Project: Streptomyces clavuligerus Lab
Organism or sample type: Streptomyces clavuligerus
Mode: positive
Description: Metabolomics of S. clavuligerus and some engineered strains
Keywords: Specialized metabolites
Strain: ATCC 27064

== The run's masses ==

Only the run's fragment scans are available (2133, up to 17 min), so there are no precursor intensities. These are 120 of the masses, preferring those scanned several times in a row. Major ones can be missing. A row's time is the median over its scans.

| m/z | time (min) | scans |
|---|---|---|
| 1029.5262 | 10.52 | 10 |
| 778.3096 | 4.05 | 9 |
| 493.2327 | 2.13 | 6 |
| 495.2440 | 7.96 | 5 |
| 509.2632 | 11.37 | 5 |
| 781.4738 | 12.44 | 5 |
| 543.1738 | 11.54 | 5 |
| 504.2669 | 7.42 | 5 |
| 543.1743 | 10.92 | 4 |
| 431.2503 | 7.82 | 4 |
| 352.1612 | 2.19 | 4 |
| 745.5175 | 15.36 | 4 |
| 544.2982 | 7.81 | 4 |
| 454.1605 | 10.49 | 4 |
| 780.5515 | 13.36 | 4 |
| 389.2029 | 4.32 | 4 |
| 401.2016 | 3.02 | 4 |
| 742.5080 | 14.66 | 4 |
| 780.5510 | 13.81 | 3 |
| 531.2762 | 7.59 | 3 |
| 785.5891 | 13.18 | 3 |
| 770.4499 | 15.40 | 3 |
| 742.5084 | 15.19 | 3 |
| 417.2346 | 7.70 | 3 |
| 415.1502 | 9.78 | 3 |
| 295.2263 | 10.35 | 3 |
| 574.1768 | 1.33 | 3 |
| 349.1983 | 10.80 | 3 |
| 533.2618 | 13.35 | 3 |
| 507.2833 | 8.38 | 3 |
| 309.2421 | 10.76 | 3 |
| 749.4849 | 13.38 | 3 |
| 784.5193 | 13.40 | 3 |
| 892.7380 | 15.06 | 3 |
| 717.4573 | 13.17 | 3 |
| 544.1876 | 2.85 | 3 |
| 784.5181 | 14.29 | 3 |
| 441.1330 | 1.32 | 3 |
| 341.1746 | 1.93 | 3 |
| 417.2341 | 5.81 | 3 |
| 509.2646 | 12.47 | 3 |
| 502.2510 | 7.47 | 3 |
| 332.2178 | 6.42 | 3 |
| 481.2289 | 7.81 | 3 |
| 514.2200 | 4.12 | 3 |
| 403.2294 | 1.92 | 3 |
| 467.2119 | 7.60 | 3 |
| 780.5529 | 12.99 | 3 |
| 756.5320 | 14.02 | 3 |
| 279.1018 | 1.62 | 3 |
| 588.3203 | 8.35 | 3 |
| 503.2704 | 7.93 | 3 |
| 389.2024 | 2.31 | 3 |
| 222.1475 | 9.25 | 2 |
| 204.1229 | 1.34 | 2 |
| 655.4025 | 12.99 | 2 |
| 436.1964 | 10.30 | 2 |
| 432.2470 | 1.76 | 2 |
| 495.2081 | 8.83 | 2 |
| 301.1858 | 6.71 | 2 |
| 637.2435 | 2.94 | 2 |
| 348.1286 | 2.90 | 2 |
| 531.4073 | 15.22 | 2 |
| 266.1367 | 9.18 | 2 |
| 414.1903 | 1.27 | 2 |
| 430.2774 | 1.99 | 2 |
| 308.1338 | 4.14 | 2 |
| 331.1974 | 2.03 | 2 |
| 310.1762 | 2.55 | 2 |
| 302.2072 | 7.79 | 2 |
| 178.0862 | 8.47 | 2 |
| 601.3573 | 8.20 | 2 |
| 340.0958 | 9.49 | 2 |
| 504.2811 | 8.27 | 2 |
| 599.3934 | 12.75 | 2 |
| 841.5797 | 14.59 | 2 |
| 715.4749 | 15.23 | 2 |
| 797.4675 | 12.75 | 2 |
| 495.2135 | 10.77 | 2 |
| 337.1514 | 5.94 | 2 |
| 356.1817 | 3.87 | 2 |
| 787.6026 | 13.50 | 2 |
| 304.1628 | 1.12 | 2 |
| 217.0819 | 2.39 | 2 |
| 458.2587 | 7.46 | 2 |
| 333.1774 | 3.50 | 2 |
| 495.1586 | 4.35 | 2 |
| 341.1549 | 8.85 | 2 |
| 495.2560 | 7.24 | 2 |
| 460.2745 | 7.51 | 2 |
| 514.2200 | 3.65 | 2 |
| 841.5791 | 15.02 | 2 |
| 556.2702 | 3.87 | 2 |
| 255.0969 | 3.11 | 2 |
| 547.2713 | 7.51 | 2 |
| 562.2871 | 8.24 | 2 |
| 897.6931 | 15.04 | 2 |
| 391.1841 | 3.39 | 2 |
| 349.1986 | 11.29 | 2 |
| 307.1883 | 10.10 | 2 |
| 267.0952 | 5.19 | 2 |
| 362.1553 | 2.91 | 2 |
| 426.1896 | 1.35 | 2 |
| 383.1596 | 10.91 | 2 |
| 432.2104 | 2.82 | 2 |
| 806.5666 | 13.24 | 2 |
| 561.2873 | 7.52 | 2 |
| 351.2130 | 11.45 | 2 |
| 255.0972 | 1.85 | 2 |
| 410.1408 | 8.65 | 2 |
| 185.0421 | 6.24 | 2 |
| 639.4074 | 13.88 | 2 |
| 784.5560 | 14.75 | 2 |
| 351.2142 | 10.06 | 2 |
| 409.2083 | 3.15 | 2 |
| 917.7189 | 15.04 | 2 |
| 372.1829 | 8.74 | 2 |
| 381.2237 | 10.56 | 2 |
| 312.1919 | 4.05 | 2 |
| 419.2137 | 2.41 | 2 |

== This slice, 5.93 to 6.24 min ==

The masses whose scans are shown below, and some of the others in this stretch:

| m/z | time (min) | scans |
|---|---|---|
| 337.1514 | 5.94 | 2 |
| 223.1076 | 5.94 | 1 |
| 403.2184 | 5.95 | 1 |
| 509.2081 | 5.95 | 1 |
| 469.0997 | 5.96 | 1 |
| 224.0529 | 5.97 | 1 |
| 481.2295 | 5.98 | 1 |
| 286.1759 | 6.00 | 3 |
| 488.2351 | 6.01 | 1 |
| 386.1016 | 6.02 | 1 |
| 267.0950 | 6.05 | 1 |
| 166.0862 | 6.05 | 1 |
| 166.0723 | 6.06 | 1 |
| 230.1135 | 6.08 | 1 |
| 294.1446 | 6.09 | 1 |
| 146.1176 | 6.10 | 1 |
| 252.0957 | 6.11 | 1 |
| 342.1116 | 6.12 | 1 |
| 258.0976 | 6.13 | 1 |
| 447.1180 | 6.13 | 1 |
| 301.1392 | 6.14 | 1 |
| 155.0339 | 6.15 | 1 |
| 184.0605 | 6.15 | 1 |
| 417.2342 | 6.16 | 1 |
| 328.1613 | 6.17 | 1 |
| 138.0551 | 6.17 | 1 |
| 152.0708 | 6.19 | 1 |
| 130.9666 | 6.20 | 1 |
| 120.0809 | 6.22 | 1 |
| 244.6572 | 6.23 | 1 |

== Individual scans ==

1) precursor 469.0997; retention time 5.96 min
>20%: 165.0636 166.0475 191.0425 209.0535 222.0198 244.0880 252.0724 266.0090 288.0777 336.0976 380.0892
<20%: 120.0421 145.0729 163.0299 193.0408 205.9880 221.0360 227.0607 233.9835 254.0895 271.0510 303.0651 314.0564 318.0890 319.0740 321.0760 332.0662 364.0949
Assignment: Likely Cephamycin C, COC1(NC(=O)CCCC(N)C(=O)O)C(=O)N2C(C(=O)O)=C(COC(N)=O)CSC21 or a close isomer (C16H22N4O9S, [M+Na]+). Estimated probability 0.83.
Peak formulas, by exact mass:
  120.0421 = C5H7NNaO+
  145.0729 = C4H9N4O2+
  165.0636 = C6H10N2NaO2+
  166.0475 = C6H9NNaO3+
  191.0425 = C7H8N2NaO3+
  209.0535 = C7H10N2NaO4+
  233.9835 = C8H5NNaO4S+
  252.0724 = C8H14NO8+
  254.0895 = C12H13N3NaO2+
  288.0777 = C12H15N3NaO2S+ (loss of C4H7NO7)
  303.0651 = C11H15N2O6S+ (loss of C5H7N2NaO3)
  318.0890 = C13H17N3NaO3S+ (loss of C3H5NO6)
  321.0760 = C11H17N2O7S+ (loss of C5H5N2NaO2)
  364.0949 = C14H19N3NaO5S+ (loss of C2H3NO4)
  380.0892 = C14H19N3NaO6S+ (loss of C2H3NO3)
Structure candidates for C16H22N4O9S [M+Na]+, most likely first:
  0.43 Cephamycin C, COC1(NC(=O)CCCC(N)C(=O)O)C(=O)N2C(C(=O)O)=C(COC(N)=O)CSC21
  0.04 COC1C(=O)N2C(C(=O)O)=C(COC(N)=O)C(NC(=O)CCCC(N)C(=O)O)SC12
  0.53 none of these

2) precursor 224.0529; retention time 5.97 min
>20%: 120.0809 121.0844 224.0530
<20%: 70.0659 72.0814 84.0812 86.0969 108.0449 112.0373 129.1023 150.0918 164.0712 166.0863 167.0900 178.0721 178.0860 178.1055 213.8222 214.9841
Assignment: Composition C8H11NNaO5+; not identified further. This ion alone may not settle the call.

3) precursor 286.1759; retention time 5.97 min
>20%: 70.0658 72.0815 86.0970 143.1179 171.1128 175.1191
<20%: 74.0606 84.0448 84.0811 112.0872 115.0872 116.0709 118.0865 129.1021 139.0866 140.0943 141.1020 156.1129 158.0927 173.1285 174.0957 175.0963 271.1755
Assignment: C13H24N3O4+; most likely C13H23N3O4 as [M+H]+. No structure assigned. This scan alone may not settle the call. Estimated probability 0.92.
Peak formulas, by exact mass:
  70.0658 = C4H8N+
  72.0815 = C4H10N+
  74.0606 = C3H8NO+
  84.0448 = C4H6NO+
  84.0811 = C5H10N+
  86.0970 = C5H12N+
  112.0872 = C5H10N3+ (loss of C8H14O4)
  115.0872 = C5H11N2O+ (loss of C8H13NO3)
  116.0709 = C5H10NO2+ (loss of C8H14N2O2)
  118.0865 = C5H12NO2+ (loss of C8H12N2O2)
  129.1021 = C6H13N2O+ (loss of C7H11NO3)
  139.0866 = C7H11N2O+ (loss of C6H13NO3)
  141.1020 = C7H13N2O+ (loss of C6H11NO3)
  143.1179 = C7H15N2O+ (loss of C6H9NO3)
  156.1129 = C7H14N3O+ (loss of C6H10O3)
  158.0927 = C6H12N3O2+ (loss of C7H12O2)
  171.1128 = C8H15N2O2+ (loss of C5H9NO2)
  173.1285 = C8H17N2O2+ (loss of C5H7NO2)
  175.0963 = C8H15O4+ (loss of C5H9N3)

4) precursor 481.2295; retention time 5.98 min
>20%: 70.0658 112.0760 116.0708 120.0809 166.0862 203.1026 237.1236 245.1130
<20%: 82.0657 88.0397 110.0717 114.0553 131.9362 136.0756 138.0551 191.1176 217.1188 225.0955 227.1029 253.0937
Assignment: Best ion formula, uncertain: C22H33N4O8+. Estimated probability 0.51.
Peak formulas, by exact mass:
  70.0658 = C4H8N+
  82.0657 = C5H8N+
  88.0397 = C3H6NO2+
  110.0717 = C5H8N3+
  112.0760 = C6H10NO+
  114.0553 = C5H8NO2+
  116.0708 = C5H10NO2+
  120.0809 = C8H10N+
  136.0756 = C8H10NO+
  138.0551 = C7H8NO2+
  166.0862 = C9H12NO2+
  191.1176 = C11H15N2O+
  203.1026 = C8H15N2O4+
  217.1188 = C9H17N2O4+
  227.1029 = C10H15N2O4+
  237.1236 = C12H17N2O3+
  245.1130 = C10H17N2O5+
  253.0937 = C10H13N4O4+

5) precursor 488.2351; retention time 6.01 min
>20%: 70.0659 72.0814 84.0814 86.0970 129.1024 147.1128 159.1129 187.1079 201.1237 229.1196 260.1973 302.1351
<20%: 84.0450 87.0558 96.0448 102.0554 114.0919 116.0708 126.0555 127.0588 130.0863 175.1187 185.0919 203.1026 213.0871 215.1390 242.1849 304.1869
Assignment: C20H34N5O9+; most likely C20H33N5O9 as [M+H]+. No structure assigned. Estimated probability 0.94.
Peak formulas, by exact mass:
  70.0659 = C4H8N+
  72.0814 = C4H10N+
  84.0450 = C4H6NO+
  84.0814 = C5H10N+
  86.0970 = C5H12N+
  87.0558 = C3H7N2O+
  96.0448 = C5H6NO+
  102.0554 = C4H8NO2+
  114.0919 = C6H12NO+
  116.0708 = C5H10NO2+
  126.0555 = C6H8NO2+
  129.1024 = C6H13N2O+
  130.0863 = C6H12NO2+
  147.1128 = C6H15N2O2+
  159.1129 = C7H15N2O2+
  175.1187 = C6H15N4O2+
  185.0919 = C8H13N2O3+
  187.1079 = C8H15N2O3+
  201.1237 = C9H17N2O3+
  203.1026 = C8H15N2O4+
  213.0871 = C9H13N2O4+
  215.1390 = C10H19N2O3+
  229.1196 = C10H17N2O4+
  260.1973 = C12H26N3O3+
  302.1351 = C12H20N3O6+ (loss of C8H14N2O3)
  304.1869 = C13H26N3O5+ (loss of C7H8N2O4)

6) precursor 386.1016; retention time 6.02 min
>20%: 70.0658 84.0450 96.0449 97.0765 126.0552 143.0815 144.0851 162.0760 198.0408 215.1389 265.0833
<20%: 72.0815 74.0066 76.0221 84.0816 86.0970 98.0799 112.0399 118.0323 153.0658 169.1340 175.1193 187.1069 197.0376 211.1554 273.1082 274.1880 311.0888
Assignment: Best ion formula, uncertain: C15H20N3O7S+. Estimated probability 0.69.
Peak formulas, by exact mass:
  70.0658 = C4H8N+
  72.0815 = C4H10N+
  74.0066 = C2H4NS+
  76.0221 = C2H6NS+
  84.0450 = C4H6NO+
  84.0816 = C5H10N+
  86.0970 = C5H12N+
  96.0449 = C5H6NO+
  97.0765 = C5H9N2+
  112.0399 = C5H6NO2+
  118.0323 = C4H8NOS+
  126.0552 = C6H8NO2+
  143.0815 = C6H11N2O2+
  144.0851 = C7H14NS+
  153.0658 = C7H9N2O2+
  162.0760 = C6H12NO4+
  169.1340 = C9H17N2O+
  197.0376 = C8H9N2O2S+ (loss of C7H11NO5)
  198.0408 = C8H8NO5+ (loss of C7H12N2O2S)
  265.0833 = C12H13N2O5+ (loss of C3H7NO2S)
  273.1082 = C11H17N2O6+ (loss of C4H3NOS)
  311.0888 = C13H15N2O7+ (loss of C2H5NS)
Structure candidates for C15H19N3O7S [M+H]+, most likely first:
  0.11 CC(=O)OCC1=C(C(=O)N2CCCC2C(=O)O)N2C(=O)C(N)C2S(=O)C1 (in silico)
  0.89 none of these

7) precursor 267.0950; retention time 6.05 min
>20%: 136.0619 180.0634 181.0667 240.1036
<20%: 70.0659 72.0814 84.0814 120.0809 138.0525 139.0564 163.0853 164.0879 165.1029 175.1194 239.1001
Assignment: Composition C10H16N2NaO5+; not identified further. This ion alone may not settle the call. Some main peaks are unassigned, so the spectrum may be mixed.

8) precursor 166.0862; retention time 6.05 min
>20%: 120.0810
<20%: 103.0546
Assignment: Composition C9H12NO2+; not identified further. Estimated probability 1.00. Class: Carboxylic acids and derivatives.
Peak formulas, by exact mass:
  103.0546 = C8H7+ (loss of CH5NO2)
  120.0810 = C8H10N+ (loss of CH2O2)

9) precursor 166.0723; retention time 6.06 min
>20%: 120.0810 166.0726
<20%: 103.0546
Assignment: Best ion formula, uncertain: C6H8N5O+. Some main peaks are unassigned, so the spectrum may be mixed.

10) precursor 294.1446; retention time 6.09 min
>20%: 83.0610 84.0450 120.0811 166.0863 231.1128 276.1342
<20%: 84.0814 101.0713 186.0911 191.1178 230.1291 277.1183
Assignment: [M+H]+ of C14H19N3O4; a weak lead is Gln-Phe, NC(=O)CCC(N)C(=O)NC(Cc1ccccc1)C(=O)O or something close to it. Estimated probability 0.69. Class: Carboxylic acids and derivatives.
Peak formulas, by exact mass:
  83.0610 = C4H7N2+
  84.0450 = C4H6NO+
  84.0814 = C5H10N+
  101.0713 = C4H9N2O+ (loss of C10H11NO3)
  120.0811 = C8H10N+ (loss of C6H10N2O4)
  166.0863 = C9H12NO2+ (loss of C5H8N2O2)
  186.0911 = C12H12NO+ (loss of C2H8N2O3)
  191.1178 = C11H15N2O+ (loss of C3H5NO3)
  230.1291 = C13H16N3O+ (loss of CH2O2 + H2O)
  231.1128 = C13H15N2O2+ (loss of CH5NO2)
  276.1342 = C14H18N3O3+ (loss of H2O)
  277.1183 = C14H17N2O4+ (loss of NH3)

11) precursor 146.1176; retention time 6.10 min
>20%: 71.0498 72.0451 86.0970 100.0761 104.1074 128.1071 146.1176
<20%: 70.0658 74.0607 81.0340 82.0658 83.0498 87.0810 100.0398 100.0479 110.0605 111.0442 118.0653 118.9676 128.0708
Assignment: Composition C7H16NO2+; not identified further. Estimated probability 1.00.
Peak formulas, by exact mass:
  70.0658 = C4H8N+ (loss of C3H8O2)
  71.0498 = C4H7O+ (loss of C3H9NO)
  72.0451 = C3H6NO+ (loss of C4H10O)
  74.0607 = C3H8NO+ (loss of C4H8O)
  82.0658 = C5H8N+
  83.0498 = C5H7O+
  86.0970 = C5H12N+ (loss of C2H4O2)
  87.0810 = C5H11O+ (loss of C2H5NO)
  100.0761 = C5H10NO+ (loss of C2H6O)
  104.1074 = C5H14NO+ (loss of C2H2O)
  128.1071 = C7H14NO+ (loss of H2O)
  146.1176 = C7H16NO2+ (precursor)

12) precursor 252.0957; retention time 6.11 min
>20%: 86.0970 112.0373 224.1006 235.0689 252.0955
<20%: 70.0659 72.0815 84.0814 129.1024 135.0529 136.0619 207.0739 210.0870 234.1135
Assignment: Composition C9H15N3NaO4+; not identified further. Estimated probability 0.95. Class: Carboxylic acids and derivatives. This ion alone may not settle the call.
Peak formulas, by exact mass:
  70.0659 = C4H8N+ (loss of C5H7N2NaO4)
  72.0815 = C4H10N+ (loss of C5H5N2NaO4)
  84.0814 = C5H10N+ (loss of C4H5N2NaO4)
  86.0970 = C5H12N+ (loss of C4H3N2NaO4)
  112.0373 = C3H7NNaO2+ (loss of C6H8N2O2)
  129.1024 = C6H13N2O+ (loss of C3H2NNaO3)
  135.0529 = C5H8N2NaO+ (loss of C4H7NO3)
  207.0739 = C8H12N2NaO3+ (loss of CH3NO)
  224.1006 = C8H15N3NaO3+ (loss of CO)
  235.0689 = C9H12N2NaO4+ (loss of NH3)
  252.0955 = C9H15N3NaO4+ (precursor)

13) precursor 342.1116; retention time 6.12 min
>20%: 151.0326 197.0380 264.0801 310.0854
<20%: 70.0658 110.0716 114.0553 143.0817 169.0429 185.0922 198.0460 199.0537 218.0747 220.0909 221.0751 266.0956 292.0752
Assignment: C14H20N3O5S+; most likely C14H19N3O5S as [M+H]+. No structure assigned. Estimated probability 0.94.
Peak formulas, by exact mass:
  70.0658 = C4H8N+
  110.0716 = C5H8N3+
  114.0553 = C5H8NO2+
  143.0817 = C6H11N2O2+ (loss of C8H9NO3S)
  151.0326 = C7H7N2S+ (loss of C7H13NO5)
  169.0429 = C7H9N2OS+ (loss of C7H11NO4)
  185.0922 = C8H13N2O3+ (loss of C6H7NO2S)
  197.0380 = C8H9N2O2S+ (loss of C6H11NO3)
  199.0537 = C8H11N2O2S+ (loss of C6H9NO3)
  218.0747 = C11H12N3S+ (loss of C3H8O5)
  220.0909 = C11H14N3S+ (loss of C3H6O5)
  221.0751 = C11H13N2OS+ (loss of C3H7NO4)
  264.0801 = C12H14N3O2S+ (loss of C2H6O3)
  266.0956 = C12H16N3O2S+ (loss of C2H4O3)
  292.0752 = C13H14N3O3S+
  310.0854 = C13H16N3O4S+ (loss of CH4O)

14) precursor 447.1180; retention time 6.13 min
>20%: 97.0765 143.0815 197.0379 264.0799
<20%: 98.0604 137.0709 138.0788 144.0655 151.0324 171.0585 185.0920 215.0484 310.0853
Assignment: [M+H]+ of C16H22N4O9S; best candidate, uncertain: Cephamycin C, COC1(NC(=O)CCCC(N)C(=O)O)C(=O)N2C(C(=O)O)=C(COC(N)=O)CSC21. Estimated probability 0.69.
Peak formulas, by exact mass:
  97.0765 = C5H9N2+
  98.0604 = C5H8NO+
  137.0709 = C7H9N2O+
  143.0815 = C6H11N2O2+
  144.0655 = C6H10NO3+
  151.0324 = C7H7N2S+
  171.0585 = C7H11N2OS+
  185.0920 = C8H13N2O3+
  197.0379 = C8H9N2O2S+
  215.0484 = C8H11N2O3S+
  264.0799 = C12H14N3O2S+ (loss of C4H9NO7)
  310.0853 = C13H16N3O4S+ (loss of C3H7NO5)
Structure candidates for C16H22N4O9S [M+H]+, most likely first:
  0.69 Cephamycin C, COC1(NC(=O)CCCC(N)C(=O)O)C(=O)N2C(C(=O)O)=C(COC(N)=O)CSC21
  0.31 none of these

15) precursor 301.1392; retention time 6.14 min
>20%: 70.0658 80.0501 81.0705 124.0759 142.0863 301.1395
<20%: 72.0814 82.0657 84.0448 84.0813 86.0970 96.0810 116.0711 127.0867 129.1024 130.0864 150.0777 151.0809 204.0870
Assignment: C13H21N2O6+; most likely C13H20N2O6 as [M+H]+. No structure assigned. Estimated probability 0.86.
Peak formulas, by exact mass:
  70.0658 = C4H8N+
  72.0814 = C4H10N+
  80.0501 = C5H6N+
  81.0705 = C6H9+
  82.0657 = C5H8N+
  84.0448 = C4H6NO+
  84.0813 = C5H10N+
  86.0970 = C5H12N+
  96.0810 = C6H10N+
  116.0711 = C5H10NO2+ (loss of C8H11NO4)
  124.0759 = C7H10NO+ (loss of C6H11NO5)
  127.0867 = C6H11N2O+ (loss of C7H10O5)
  129.1024 = C6H13N2O+ (loss of C7H8O5)
  130.0864 = C6H12NO2+ (loss of C7H9NO4)
  142.0863 = C7H12NO2+ (loss of C6H9NO4)
  204.0870 = C8H14NO5+ (loss of C5H7NO)
  301.1395 = C13H21N2O6+ (precursor)

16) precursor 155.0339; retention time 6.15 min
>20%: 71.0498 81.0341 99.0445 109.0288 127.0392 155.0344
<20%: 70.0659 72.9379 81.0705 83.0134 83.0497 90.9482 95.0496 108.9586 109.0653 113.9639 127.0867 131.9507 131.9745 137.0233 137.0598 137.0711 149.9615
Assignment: Likely patulin, O=C1C=C2C(=CCOC2O)O1 or a close isomer (C7H6O4, [M+H]+). Estimated probability 0.74.
Peak formulas, by exact mass:
  71.0498 = C4H7O+ (loss of C3O3)
  81.0341 = C5H5O+ (loss of C2H2O3)
  83.0134 = C4H3O2+ (loss of C3H4O2)
  83.0497 = C5H7O+ (loss of C2O3)
  99.0445 = C5H7O2+ (loss of C2O2)
  109.0288 = C6H5O2+ (loss of CH2O2)
  127.0392 = C6H7O3+ (loss of CO)
  137.0233 = C7H5O3+ (loss of H2O)
  155.0344 = C7H7O4+ (precursor)
Structure candidates for C7H6O4 [M+H]+, most likely first:
  0.49 patulin, O=C1C=C2C(=CCOC2O)O1
  0.06 neopatulin, O=C1C=C2COC(O)C=C2O1
  0.45 none of these

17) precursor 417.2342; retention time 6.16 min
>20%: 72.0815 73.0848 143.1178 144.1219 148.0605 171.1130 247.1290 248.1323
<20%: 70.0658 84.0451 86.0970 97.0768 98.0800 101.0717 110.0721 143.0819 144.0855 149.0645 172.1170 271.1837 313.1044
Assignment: C18H33N4O7+; most likely C18H32N4O7 as [M+H]+. No structure assigned. Estimated probability 0.98.
Peak formulas, by exact mass:
  70.0658 = C4H8N+
  72.0815 = C4H10N+
  84.0451 = C4H6NO+
  86.0970 = C5H12N+
  97.0768 = C5H9N2+
  101.0717 = C4H9N2O+
  110.0721 = C5H8N3+
  143.0819 = C6H11N2O2+
  143.1178 = C7H15N2O+
  148.0605 = C5H10NO4+
  171.1130 = C8H15N2O2+
  247.1290 = C10H19N2O5+ (loss of C8H14N2O2)

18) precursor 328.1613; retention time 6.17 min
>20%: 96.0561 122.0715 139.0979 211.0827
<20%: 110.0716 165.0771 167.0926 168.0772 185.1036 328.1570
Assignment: C13H22N5O5+; most likely C13H21N5O5 as [M+H]+. No structure assigned. Estimated probability 0.76. Class: Carboxylic acids and derivatives.
Peak formulas, by exact mass:
  96.0561 = C4H6N3+
  110.0716 = C5H8N3+
  122.0715 = C6H8N3+
  139.0979 = C6H11N4+ (loss of C7H11NO5)
  165.0771 = C7H9N4O+ (loss of C6H13NO4)
  168.0772 = C7H10N3O2+ (loss of C6H12N2O3)
  185.1036 = C7H13N4O2+ (loss of C6H9NO3)
  211.0827 = C8H11N4O3+ (loss of C5H11NO2)
Structure candidates for C13H21N5O5 [M+H]+, most likely first:
  0.16 CC(C)C(NC(=O)NC(CCc1cnc(N)[nH]1)C(=O)O)C(=O)O (in silico)
  0.84 none of these

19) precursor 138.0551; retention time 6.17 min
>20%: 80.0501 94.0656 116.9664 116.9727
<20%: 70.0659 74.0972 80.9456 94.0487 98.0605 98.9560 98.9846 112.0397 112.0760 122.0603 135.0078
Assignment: Composition C7H8NO2+; not identified further. Some main peaks are unassigned, so the spectrum may be mixed.

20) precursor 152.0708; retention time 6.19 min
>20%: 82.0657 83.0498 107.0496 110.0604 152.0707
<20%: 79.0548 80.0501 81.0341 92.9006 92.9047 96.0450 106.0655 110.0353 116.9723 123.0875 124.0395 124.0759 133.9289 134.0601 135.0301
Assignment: Composition C8H10NO2+; not identified further. Estimated probability 1.00.
Peak formulas, by exact mass:
  79.0548 = C6H7+ (loss of C2H3NO2)
  80.0501 = C5H6N+ (loss of C3H4O2)
  81.0341 = C5H5O+ (loss of C3H5NO)
  82.0657 = C5H8N+ (loss of C3H2O2)
  83.0498 = C5H7O+ (loss of C3H3NO)
  96.0450 = C5H6NO+ (loss of C3H4O)
  106.0655 = C7H8N+ (loss of CH2O2)
  107.0496 = C7H7O+ (loss of CH3NO)
  110.0604 = C6H8NO+ (loss of C2H2O)
  124.0395 = C6H6NO2+ (loss of C2H4)
  124.0759 = C7H10NO+ (loss of CO)
  134.0601 = C8H8NO+ (loss of H2O)
  152.0707 = C8H10NO2+ (precursor)

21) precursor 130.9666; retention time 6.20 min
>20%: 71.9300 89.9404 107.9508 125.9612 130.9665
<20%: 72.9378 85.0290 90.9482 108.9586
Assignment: Reads as inorganic or metal-containing ion. Estimated probability 0.80.

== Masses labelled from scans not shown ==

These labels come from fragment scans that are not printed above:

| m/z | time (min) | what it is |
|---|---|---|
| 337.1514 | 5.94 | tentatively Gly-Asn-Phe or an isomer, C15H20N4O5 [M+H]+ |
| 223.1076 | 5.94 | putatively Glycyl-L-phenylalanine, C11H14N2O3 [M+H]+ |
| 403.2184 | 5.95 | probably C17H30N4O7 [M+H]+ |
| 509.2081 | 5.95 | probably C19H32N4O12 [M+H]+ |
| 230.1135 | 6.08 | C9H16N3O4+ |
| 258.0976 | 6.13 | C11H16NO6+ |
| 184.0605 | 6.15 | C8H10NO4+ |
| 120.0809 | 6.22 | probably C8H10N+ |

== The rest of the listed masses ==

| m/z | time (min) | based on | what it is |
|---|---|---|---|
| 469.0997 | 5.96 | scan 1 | likely Cephamycin C or an isomer, C16H22N4O9S [M+Na]+ |
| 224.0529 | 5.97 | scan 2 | probably C8H11NNaO5+ |
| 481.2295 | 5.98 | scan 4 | tentatively C22H33N4O8+ |
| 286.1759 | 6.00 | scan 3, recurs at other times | probably C13H23N3O4 [M+H]+ (perhaps background, or a peak's tail) |
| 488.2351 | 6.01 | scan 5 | probably C20H33N5O9 [M+H]+ |
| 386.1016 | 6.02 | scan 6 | tentatively C15H20N3O7S+ |
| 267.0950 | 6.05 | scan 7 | probably C10H16N2NaO5+ (the spectrum may be mixed) |
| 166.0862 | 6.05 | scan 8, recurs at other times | C9H12NO2+ (perhaps background, or a peak's tail) |
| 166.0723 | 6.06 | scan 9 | tentatively C6H8N5O+ (the spectrum may be mixed) |
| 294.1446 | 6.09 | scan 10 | tentatively Gln-Phe or an isomer, C14H19N3O4 [M+H]+ |
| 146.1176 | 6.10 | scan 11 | C7H16NO2+ |
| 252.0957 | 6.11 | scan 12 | probably C9H15N3NaO4+ |
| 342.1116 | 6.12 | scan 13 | probably C14H19N3O5S [M+H]+ |
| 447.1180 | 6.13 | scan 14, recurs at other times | tentatively Cephamycin C, C16H22N4O9S [M+H]+ (perhaps background, or a peak's tail) |
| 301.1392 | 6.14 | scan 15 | probably C13H20N2O6 [M+H]+ |
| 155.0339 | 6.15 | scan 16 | likely patulin or an isomer, C7H6O4 [M+H]+ |
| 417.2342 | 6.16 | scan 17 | probably C18H32N4O7 [M+H]+ |
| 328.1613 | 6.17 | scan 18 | probably C13H21N5O5 [M+H]+ |
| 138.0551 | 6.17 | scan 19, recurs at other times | probably C7H8NO2+ (the spectrum may be mixed) (perhaps background, or a peak's tail) |
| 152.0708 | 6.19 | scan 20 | C8H10NO2+ |
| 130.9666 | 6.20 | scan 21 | probably an inorganic or metal-containing ion |
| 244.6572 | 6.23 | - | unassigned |